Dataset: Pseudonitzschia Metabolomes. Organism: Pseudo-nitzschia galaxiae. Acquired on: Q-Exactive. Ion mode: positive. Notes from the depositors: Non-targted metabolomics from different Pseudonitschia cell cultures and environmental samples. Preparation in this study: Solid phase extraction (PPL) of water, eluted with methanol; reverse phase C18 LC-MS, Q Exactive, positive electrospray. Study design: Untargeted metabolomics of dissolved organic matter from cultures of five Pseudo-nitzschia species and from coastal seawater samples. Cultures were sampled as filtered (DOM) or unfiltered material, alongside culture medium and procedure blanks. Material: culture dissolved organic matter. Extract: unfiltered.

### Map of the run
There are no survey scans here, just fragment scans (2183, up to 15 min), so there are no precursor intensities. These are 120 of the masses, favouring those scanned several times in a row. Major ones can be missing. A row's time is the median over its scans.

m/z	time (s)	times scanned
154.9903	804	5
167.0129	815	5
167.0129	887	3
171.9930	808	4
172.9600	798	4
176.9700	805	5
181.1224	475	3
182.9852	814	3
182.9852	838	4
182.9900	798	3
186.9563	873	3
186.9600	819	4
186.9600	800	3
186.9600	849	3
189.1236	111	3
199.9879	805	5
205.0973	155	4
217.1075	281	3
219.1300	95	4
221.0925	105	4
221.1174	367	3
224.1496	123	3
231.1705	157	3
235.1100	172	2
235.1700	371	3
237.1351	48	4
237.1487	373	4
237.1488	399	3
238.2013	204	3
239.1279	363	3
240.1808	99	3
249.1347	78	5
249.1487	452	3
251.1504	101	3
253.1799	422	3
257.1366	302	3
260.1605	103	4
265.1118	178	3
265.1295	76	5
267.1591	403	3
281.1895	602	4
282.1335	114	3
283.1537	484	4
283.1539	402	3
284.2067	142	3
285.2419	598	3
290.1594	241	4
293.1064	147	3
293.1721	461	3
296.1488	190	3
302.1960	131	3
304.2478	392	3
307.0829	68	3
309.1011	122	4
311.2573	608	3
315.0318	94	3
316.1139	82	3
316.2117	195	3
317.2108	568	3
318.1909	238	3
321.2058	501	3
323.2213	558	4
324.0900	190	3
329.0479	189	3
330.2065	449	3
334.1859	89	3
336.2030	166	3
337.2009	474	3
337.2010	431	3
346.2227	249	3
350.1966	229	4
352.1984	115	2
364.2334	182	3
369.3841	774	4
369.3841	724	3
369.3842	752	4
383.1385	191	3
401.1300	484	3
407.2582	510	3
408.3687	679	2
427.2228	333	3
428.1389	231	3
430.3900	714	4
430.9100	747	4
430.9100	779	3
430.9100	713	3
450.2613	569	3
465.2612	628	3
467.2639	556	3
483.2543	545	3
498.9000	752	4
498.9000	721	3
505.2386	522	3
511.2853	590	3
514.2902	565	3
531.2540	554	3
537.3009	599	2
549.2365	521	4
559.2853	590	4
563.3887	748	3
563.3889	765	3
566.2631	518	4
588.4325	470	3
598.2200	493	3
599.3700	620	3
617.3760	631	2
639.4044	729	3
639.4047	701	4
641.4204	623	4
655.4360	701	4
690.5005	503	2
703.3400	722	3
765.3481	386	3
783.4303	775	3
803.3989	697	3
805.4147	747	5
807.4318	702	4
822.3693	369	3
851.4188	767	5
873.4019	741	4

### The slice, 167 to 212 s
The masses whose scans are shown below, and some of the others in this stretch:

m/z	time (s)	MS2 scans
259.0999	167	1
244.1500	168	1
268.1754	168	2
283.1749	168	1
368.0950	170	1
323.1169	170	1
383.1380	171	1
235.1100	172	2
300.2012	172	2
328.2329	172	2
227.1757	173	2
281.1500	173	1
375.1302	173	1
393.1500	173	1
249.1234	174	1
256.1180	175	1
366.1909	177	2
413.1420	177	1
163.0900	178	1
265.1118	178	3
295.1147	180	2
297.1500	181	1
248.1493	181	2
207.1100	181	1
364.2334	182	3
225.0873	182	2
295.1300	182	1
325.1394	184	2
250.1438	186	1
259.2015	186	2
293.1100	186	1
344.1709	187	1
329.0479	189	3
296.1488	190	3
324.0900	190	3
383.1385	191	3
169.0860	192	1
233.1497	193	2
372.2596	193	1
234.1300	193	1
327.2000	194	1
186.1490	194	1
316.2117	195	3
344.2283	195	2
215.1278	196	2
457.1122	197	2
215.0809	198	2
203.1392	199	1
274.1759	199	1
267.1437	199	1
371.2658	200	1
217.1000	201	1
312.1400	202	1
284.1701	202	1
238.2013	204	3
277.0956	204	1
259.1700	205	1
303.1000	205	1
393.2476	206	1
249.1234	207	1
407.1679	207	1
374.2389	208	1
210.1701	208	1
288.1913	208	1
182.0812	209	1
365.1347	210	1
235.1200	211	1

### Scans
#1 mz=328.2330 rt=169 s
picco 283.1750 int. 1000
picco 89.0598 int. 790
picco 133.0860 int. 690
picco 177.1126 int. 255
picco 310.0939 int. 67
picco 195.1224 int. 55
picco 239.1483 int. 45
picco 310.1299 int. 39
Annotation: [M+NH4]+ of C14H30O7; best candidate, uncertain: CCOCCOCCOCCOCCOCCOCCO. Confidence 0.62.
Ranked candidates for C14H30O7 [M+NH4]+: 0.62 CCOCCOCCOCCOCCOCCOCCO; 0.38 other

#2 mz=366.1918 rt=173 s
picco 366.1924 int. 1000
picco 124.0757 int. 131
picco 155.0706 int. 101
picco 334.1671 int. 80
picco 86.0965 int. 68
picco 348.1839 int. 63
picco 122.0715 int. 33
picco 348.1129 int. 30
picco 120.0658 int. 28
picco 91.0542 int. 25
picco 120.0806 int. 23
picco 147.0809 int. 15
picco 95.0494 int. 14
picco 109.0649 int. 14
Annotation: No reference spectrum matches. No formula scored well. By mass alone: 155.0706 C8H11O3+, 124.0757 C7H10NO+, 122.0715 C6H8N3+, 120.0658 C4H10NO3+, 86.0965 C5H12N+.

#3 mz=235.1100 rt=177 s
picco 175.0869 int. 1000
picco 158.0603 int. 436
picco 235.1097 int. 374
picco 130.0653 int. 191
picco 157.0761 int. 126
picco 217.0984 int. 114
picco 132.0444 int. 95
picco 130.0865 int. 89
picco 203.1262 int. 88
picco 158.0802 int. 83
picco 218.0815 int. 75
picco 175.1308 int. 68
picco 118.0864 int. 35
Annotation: Likely formula C12H14N2O3 ([M+H]+, ion C12H15N2O3+). Confidence 0.85.

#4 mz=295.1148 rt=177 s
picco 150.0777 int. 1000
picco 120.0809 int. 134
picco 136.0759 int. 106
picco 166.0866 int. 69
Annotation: Tentative composition C11H15N6O4+. Confidence 0.56.
Ranked candidates for C11H14N6O4 [M+H]+: 0.17 CNc1ncnc2c1ncn2C1OC(C(=O)O)C(N)C1O; 0.04 CC(O)C(NC(=O)N(C)c1ncnc2nc[nH]c12)C(=O)O; 0.79 other

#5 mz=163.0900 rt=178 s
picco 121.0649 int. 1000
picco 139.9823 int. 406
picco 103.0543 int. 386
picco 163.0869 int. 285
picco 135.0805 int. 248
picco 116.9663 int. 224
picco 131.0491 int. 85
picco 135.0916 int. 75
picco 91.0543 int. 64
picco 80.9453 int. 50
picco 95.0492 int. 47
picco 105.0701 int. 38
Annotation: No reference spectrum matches. No formula scored well.

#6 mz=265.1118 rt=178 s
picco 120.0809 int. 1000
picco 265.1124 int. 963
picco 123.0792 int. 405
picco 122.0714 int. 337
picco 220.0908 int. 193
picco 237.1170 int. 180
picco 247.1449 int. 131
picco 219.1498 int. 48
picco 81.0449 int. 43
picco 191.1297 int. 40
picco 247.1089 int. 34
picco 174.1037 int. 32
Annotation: Tentative composition C12H17N4OS+. Confidence 0.69. Class: Diazines.

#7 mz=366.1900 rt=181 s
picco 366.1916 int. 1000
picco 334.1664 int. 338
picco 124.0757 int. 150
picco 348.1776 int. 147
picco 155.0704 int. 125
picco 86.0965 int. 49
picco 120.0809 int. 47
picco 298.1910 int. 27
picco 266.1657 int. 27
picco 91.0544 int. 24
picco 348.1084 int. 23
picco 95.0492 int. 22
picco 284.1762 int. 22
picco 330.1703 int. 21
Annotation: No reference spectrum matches. No formula scored well. By mass alone: 155.0704 C8H11O3+, 124.0757 C7H10NO+, 120.0809 C8H10N+, 91.0544 C7H7+, 86.0965 C5H12N+.

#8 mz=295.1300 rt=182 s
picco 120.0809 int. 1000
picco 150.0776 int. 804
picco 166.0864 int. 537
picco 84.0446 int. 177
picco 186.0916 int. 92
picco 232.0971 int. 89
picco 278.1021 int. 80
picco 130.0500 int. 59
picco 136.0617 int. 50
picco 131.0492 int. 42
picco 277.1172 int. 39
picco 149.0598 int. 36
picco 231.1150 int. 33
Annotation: [M+H]+ of C14H18N2O5, probably Glutamylphenylalanine, NC(CCC(=O)NC(Cc1ccccc1)C(=O)O)C(=O)O. Confidence 0.77. Class: Carboxylic acids and derivatives.
Ranked candidates for C14H18N2O5 [M+H]+: 0.77 Glutamylphenylalanine, NC(CCC(=O)NC(Cc1ccccc1)C(=O)O)C(=O)O; 0.23 other

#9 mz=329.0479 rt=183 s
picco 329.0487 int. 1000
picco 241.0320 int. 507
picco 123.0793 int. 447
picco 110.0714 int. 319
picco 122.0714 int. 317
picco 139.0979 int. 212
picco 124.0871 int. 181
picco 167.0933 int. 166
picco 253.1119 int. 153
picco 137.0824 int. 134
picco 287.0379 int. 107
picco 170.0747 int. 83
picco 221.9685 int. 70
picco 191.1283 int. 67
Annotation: Tentative composition C11H14NaO10+. Another ion of the same compound would help confirm this.

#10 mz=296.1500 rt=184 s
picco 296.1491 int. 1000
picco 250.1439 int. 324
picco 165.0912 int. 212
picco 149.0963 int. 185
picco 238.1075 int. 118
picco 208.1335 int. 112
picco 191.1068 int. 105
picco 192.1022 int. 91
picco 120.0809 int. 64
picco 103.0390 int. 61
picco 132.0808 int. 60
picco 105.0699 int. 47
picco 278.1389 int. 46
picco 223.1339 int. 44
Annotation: Likely formula C15H21NO5 ([M+H]+, ion C15H22NO5+). Confidence 0.88.

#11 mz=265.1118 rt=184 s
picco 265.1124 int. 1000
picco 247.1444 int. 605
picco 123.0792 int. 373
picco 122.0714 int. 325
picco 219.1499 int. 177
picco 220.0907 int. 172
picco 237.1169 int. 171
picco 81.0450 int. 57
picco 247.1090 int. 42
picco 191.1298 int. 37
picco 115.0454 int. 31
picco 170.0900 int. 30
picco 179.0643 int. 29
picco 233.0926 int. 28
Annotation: Tentative composition C12H17N4OS+. Confidence 0.60.

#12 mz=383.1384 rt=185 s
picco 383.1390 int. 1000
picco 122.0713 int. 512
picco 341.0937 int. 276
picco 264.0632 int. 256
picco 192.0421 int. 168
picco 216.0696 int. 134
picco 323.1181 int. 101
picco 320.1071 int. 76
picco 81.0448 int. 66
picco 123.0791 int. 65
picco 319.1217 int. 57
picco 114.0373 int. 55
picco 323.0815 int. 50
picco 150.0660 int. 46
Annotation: Likely formula C16H22N4O5S ([M+H]+, ion C16H23N4O5S+). A better scan would help confirm this. Confidence 0.72.

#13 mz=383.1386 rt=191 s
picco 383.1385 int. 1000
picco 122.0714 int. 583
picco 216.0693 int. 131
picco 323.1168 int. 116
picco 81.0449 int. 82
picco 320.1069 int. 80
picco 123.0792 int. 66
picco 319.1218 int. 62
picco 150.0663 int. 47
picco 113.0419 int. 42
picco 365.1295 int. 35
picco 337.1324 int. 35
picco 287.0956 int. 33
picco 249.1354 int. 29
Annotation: Likely formula C16H22N4O5S ([M+H]+, ion C16H23N4O5S+). Confidence 0.78.

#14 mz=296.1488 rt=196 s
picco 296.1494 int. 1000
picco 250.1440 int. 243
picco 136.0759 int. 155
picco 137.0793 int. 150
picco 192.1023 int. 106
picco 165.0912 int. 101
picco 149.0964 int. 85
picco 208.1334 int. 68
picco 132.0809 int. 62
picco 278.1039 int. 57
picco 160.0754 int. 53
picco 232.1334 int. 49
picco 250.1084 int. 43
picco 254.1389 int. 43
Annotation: Tentative composition C15H22NO5+. Confidence 0.61.

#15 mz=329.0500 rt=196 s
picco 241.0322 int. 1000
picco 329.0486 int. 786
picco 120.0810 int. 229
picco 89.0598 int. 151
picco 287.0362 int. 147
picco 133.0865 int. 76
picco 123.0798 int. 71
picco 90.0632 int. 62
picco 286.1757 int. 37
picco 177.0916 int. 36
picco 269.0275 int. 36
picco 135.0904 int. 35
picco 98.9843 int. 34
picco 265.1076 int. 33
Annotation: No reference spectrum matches. Formula candidates: C10H15N2NaO7P+ 0.14. By mass alone: 120.0810 C8H10N+, 89.0598 C4H9O2+.

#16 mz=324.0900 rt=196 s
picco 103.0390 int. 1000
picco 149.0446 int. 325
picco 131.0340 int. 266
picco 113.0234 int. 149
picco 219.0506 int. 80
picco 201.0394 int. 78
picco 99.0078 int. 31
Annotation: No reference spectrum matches. Formula candidates: C15H18NO5S+ 0.62; C9H19NNaO10+ 0.38. The first would be C15H17NO5S as [M+H]+. By mass alone: 149.0446 C5H9O5+, 131.0340 C5H7O4+, 113.0234 C5H5O3+, 103.0390 C4H7O3+.

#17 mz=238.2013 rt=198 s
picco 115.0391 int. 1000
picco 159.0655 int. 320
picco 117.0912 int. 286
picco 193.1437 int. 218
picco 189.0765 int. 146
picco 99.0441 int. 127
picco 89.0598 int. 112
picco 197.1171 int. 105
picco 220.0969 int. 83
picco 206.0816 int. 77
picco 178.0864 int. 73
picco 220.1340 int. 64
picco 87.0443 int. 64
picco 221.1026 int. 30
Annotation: Tentative composition C11H28NO4+. A better scan would help confirm this.

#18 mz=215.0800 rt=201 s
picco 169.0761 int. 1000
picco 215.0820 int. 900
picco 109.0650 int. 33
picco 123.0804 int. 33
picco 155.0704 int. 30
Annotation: Likely formula C12H10N2O2 ([M+H]+, ion C12H11N2O2+). Confidence 0.83.

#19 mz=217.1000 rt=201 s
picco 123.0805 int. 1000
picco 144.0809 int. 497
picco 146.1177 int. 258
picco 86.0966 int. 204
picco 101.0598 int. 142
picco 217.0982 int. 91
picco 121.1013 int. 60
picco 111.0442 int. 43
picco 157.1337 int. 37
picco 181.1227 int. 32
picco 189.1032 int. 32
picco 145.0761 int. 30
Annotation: Tentative composition C12H13N2O2+. Confidence 0.85.

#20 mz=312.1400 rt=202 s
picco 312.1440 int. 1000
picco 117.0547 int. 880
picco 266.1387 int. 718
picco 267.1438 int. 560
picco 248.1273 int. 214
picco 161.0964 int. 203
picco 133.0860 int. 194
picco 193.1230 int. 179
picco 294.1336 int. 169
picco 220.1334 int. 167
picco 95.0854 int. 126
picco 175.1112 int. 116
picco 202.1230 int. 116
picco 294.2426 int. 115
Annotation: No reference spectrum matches. No formula scored well. By mass alone: 133.0860 C6H13O3+, 117.0547 C5H9O3+, 95.0854 C7H11+.

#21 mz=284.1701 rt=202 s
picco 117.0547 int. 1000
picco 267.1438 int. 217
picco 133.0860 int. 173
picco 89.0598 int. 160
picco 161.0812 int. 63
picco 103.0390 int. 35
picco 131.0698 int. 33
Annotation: [M+NH4]+ of C11H22O7; best candidate, uncertain: COC(=O)COCCOCCOCCOCCO. Confidence 0.69. Class: Carboxylic acids and derivatives.
Ranked candidates for C11H22O7 [M+NH4]+: 0.69 COC(=O)COCCOCCOCCOCCO; 0.31 other

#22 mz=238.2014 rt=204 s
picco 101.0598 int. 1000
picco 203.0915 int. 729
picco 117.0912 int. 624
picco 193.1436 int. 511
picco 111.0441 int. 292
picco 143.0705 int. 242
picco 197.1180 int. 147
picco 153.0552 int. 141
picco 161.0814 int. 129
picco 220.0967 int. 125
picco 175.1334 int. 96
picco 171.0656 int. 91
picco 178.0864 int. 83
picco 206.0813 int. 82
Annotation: Likely formula C11H24O4 ([M+NH4]+, ion C11H28NO4+). Confidence 0.77.

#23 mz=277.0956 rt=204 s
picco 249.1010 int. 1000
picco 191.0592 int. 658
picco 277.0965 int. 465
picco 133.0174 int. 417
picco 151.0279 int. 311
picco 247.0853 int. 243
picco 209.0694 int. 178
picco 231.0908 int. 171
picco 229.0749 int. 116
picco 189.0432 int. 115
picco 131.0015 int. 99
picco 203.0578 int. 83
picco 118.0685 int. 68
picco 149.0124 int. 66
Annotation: Probably not a sample metabolite as such: calcium adduct ion, CaC10H21O6+. Confidence 0.94.

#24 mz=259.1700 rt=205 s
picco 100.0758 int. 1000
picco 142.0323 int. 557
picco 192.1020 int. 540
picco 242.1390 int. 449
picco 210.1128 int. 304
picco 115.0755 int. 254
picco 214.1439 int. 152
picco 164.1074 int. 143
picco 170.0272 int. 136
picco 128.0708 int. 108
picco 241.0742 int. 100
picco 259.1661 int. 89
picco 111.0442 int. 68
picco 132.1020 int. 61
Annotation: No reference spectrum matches. No formula scored well. By mass alone: 115.0755 C6H11O2+, 111.0442 C6H7O2+.

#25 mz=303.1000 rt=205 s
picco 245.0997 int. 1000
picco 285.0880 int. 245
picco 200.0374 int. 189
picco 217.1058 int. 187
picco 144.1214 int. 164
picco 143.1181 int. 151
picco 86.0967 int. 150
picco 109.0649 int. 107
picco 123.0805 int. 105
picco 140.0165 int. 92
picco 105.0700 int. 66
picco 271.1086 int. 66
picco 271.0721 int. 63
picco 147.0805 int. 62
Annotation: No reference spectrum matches. No formula scored well. By mass alone: 143.1181 C7H15N2O+, 123.0805 C8H11O+, 109.0649 C7H9O+, 105.0700 C8H9+, 86.0967 C5H12N+.

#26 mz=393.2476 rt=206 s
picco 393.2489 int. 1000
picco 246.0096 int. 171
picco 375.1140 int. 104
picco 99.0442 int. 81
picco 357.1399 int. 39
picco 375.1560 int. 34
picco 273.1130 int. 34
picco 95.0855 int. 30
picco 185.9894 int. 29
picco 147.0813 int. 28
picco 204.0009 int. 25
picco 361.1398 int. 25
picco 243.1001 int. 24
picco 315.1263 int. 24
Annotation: Composition C18H34N4NaO4+; not identified further. Another ion of the same compound would help confirm this.

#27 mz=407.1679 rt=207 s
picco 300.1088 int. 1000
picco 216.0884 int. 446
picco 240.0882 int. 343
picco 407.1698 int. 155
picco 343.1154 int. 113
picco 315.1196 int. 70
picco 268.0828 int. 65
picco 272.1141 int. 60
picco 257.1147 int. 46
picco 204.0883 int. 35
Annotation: Tentative composition C16H32KO9+. Another ion of the same compound would help confirm this. Some main peaks are unassigned, so the spectrum may be mixed.

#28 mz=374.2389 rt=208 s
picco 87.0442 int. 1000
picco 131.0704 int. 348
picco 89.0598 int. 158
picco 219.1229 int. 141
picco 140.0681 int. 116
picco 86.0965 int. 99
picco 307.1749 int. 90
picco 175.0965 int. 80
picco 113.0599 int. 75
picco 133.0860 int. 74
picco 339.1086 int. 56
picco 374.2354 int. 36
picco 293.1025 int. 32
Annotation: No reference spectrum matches. No formula scored well. By mass alone: 131.0704 C6H11O3+, 113.0599 C6H9O2+, 89.0598 C4H9O2+, 87.0442 C4H7O2+, 86.0965 C5H12N+.

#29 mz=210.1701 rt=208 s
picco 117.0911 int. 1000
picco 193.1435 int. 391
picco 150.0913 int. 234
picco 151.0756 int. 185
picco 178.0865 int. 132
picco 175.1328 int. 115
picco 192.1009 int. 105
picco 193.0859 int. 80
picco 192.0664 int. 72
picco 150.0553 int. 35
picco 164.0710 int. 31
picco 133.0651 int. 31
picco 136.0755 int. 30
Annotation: Likely formula C9H20O4 ([M+NH4]+, ion C9H24NO4+). Confidence 0.90. Class: Organooxygen compounds. A better scan would help confirm this.

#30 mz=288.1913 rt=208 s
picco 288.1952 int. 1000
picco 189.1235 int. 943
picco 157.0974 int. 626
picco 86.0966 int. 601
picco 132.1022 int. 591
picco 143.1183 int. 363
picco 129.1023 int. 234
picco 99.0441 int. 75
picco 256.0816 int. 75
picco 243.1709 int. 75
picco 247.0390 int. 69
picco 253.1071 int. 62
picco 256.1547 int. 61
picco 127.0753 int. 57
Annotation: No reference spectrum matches. No formula scored well. By mass alone: 157.0974 C7H13N2O2+, 143.1183 C7H15N2O+, 132.1022 C6H14NO2+, 129.1023 C6H13N2O+, 86.0966 C5H12N+.

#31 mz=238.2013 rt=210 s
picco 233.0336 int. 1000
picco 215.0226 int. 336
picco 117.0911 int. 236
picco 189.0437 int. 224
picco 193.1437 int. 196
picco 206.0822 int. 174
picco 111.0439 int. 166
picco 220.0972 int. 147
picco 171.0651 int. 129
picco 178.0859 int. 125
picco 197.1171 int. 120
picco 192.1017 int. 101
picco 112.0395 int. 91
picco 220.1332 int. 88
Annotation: Tentative composition C11H28NO4+.

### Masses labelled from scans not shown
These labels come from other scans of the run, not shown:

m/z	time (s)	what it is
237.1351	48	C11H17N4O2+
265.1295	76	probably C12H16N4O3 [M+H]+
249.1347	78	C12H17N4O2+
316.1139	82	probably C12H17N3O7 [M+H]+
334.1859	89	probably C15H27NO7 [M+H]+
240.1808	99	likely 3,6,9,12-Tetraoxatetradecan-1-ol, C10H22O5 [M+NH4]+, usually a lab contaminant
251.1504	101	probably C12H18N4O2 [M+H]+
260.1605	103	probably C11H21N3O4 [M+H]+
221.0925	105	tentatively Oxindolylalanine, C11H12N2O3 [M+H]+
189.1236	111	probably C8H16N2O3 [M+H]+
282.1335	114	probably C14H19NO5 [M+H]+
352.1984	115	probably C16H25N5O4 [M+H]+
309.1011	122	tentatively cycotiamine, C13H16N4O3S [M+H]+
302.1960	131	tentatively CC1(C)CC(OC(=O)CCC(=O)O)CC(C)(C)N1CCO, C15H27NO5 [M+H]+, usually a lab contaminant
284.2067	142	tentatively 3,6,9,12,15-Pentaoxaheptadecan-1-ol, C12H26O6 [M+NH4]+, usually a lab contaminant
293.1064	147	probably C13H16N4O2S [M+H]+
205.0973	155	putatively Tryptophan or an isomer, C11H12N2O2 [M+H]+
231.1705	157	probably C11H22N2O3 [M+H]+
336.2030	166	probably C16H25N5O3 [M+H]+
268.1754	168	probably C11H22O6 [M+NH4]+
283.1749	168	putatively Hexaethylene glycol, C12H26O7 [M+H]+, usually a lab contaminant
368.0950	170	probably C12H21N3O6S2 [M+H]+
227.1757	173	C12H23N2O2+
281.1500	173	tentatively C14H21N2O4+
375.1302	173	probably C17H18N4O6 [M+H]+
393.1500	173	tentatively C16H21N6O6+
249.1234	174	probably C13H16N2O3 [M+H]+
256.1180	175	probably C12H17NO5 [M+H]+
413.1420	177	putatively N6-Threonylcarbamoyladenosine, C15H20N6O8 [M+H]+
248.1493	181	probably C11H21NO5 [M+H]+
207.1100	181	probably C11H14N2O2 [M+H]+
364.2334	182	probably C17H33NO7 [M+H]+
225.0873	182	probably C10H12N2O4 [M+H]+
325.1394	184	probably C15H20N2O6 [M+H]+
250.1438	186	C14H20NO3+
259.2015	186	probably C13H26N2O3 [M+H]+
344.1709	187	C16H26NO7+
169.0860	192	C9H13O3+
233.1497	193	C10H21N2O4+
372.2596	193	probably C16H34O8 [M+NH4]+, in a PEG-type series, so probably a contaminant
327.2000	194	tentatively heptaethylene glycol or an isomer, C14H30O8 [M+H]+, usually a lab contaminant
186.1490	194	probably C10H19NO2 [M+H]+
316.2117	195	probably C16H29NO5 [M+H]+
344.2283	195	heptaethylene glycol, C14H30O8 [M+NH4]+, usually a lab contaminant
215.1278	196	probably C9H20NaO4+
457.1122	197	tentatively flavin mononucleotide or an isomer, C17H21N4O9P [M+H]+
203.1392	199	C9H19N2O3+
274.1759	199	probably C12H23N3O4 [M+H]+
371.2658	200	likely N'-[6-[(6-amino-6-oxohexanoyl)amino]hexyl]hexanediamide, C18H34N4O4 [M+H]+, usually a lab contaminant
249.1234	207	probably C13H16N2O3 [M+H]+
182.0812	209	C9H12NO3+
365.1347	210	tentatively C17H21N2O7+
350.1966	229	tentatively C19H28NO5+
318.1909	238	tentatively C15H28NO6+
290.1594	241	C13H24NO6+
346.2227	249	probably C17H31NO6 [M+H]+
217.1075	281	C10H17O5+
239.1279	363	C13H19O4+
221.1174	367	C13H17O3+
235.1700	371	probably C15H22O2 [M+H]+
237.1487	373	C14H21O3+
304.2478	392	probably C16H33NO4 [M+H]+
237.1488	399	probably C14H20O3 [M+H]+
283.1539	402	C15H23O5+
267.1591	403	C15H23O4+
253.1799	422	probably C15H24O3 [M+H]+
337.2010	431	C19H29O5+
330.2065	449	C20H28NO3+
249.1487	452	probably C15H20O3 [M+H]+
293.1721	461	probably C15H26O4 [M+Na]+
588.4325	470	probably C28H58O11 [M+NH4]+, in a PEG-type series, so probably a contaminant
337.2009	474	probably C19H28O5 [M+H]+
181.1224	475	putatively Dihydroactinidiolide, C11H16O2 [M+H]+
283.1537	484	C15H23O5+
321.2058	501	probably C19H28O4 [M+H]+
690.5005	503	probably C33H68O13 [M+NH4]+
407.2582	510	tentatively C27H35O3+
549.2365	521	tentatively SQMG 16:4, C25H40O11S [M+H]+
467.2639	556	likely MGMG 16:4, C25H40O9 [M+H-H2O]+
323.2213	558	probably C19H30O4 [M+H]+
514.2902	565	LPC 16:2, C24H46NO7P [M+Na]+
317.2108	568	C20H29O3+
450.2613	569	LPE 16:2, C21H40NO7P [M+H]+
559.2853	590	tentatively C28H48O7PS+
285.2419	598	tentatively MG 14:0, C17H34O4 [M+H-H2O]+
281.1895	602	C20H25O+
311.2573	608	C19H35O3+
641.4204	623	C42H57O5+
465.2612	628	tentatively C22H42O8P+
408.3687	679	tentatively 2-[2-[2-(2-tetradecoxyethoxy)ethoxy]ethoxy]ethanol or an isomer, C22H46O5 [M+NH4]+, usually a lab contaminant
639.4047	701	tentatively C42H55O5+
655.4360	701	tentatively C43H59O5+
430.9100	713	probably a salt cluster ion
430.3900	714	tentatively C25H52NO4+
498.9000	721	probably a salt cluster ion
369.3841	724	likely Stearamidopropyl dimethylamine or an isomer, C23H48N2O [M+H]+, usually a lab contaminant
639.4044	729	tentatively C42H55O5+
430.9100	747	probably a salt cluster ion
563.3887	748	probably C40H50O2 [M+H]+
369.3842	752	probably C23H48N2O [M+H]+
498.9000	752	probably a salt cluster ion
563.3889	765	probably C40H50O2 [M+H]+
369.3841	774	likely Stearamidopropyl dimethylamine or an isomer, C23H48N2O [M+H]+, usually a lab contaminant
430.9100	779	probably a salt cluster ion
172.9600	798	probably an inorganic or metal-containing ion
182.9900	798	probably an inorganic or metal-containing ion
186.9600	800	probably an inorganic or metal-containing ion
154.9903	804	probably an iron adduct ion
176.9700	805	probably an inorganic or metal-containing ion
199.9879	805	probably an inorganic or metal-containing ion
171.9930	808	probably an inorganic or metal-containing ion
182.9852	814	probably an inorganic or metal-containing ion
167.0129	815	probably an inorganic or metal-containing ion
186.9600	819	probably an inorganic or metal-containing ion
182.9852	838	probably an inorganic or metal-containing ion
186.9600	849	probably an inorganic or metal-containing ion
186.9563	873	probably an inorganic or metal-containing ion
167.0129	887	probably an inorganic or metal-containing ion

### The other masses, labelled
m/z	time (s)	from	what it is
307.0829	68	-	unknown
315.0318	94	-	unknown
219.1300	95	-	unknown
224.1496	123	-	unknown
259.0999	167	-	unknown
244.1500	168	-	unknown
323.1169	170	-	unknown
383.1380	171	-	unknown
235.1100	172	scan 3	probably C12H14N2O3 [M+H]+
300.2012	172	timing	probably [M+NH4]+ of the molecule that gives 283.1749 (putatively Hexaethylene glycol), usually a lab contaminant
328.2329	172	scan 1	tentatively CCOCCOCCOCCOCCOCCOCCO, C14H30O7 [M+NH4]+, usually a lab contaminant
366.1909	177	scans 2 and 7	unknown
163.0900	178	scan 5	unknown
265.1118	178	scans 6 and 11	tentatively C12H17N4OS+
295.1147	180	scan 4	tentatively C11H15N6O4+
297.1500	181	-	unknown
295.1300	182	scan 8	likely Glutamylphenylalanine, C14H18N2O5 [M+H]+
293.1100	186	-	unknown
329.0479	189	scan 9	tentatively C11H14NaO10+
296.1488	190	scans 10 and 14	probably C15H21NO5 [M+H]+
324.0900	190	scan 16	unknown
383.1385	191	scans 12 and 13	probably C16H22N4O5S [M+H]+
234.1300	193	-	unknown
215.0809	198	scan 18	probably C12H10N2O2 [M+H]+
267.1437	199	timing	probably [M+H]+ of the molecule that gives 284.1701 (tentatively COC(=O)COCCOCCOCCOCCO), usually a lab contaminant
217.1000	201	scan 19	tentatively C12H13N2O2+
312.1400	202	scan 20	unknown
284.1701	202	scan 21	tentatively COC(=O)COCCOCCOCCOCCO, C11H22O7 [M+NH4]+, usually a lab contaminant
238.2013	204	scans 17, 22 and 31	probably C11H24O4 [M+NH4]+
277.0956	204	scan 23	probably a calcium adduct ion
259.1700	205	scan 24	unknown
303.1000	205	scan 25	unknown
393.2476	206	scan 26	probably C18H34N4NaO4+
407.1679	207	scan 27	tentatively C16H32KO9+ (the spectrum may be mixed)
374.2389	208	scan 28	unknown
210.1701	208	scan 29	probably C9H20O4 [M+NH4]+
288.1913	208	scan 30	unknown
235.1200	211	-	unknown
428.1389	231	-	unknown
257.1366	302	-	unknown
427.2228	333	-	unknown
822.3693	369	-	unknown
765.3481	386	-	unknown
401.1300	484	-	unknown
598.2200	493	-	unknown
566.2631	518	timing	probably [M+NH4]+ of the molecule that gives 549.2365 (tentatively SQMG 16:4)
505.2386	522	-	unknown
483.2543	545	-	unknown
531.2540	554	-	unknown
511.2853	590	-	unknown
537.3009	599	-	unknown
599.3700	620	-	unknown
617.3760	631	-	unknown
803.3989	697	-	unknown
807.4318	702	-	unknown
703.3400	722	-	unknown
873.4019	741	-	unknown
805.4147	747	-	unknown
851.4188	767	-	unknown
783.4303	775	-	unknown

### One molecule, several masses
- At 168 s, 2 masses probably come from one molecule, putatively Hexaethylene glycol (C12H26O7), usually a lab contaminant: 283.1749 [M+H]+ and 300.2012 [M+NH4]+.
- At 202 s, 2 masses probably come from one molecule, tentatively COC(=O)COCCOCCOCCOCCO (C11H22O7), usually a lab contaminant: 284.1701 [M+NH4]+ and 267.1437 [M+H]+.
- At 521 s, 2 masses probably come from one molecule, tentatively SQMG 16:4 (C25H40O11S): 549.2365 [M+H]+ and 566.2631 [M+NH4]+.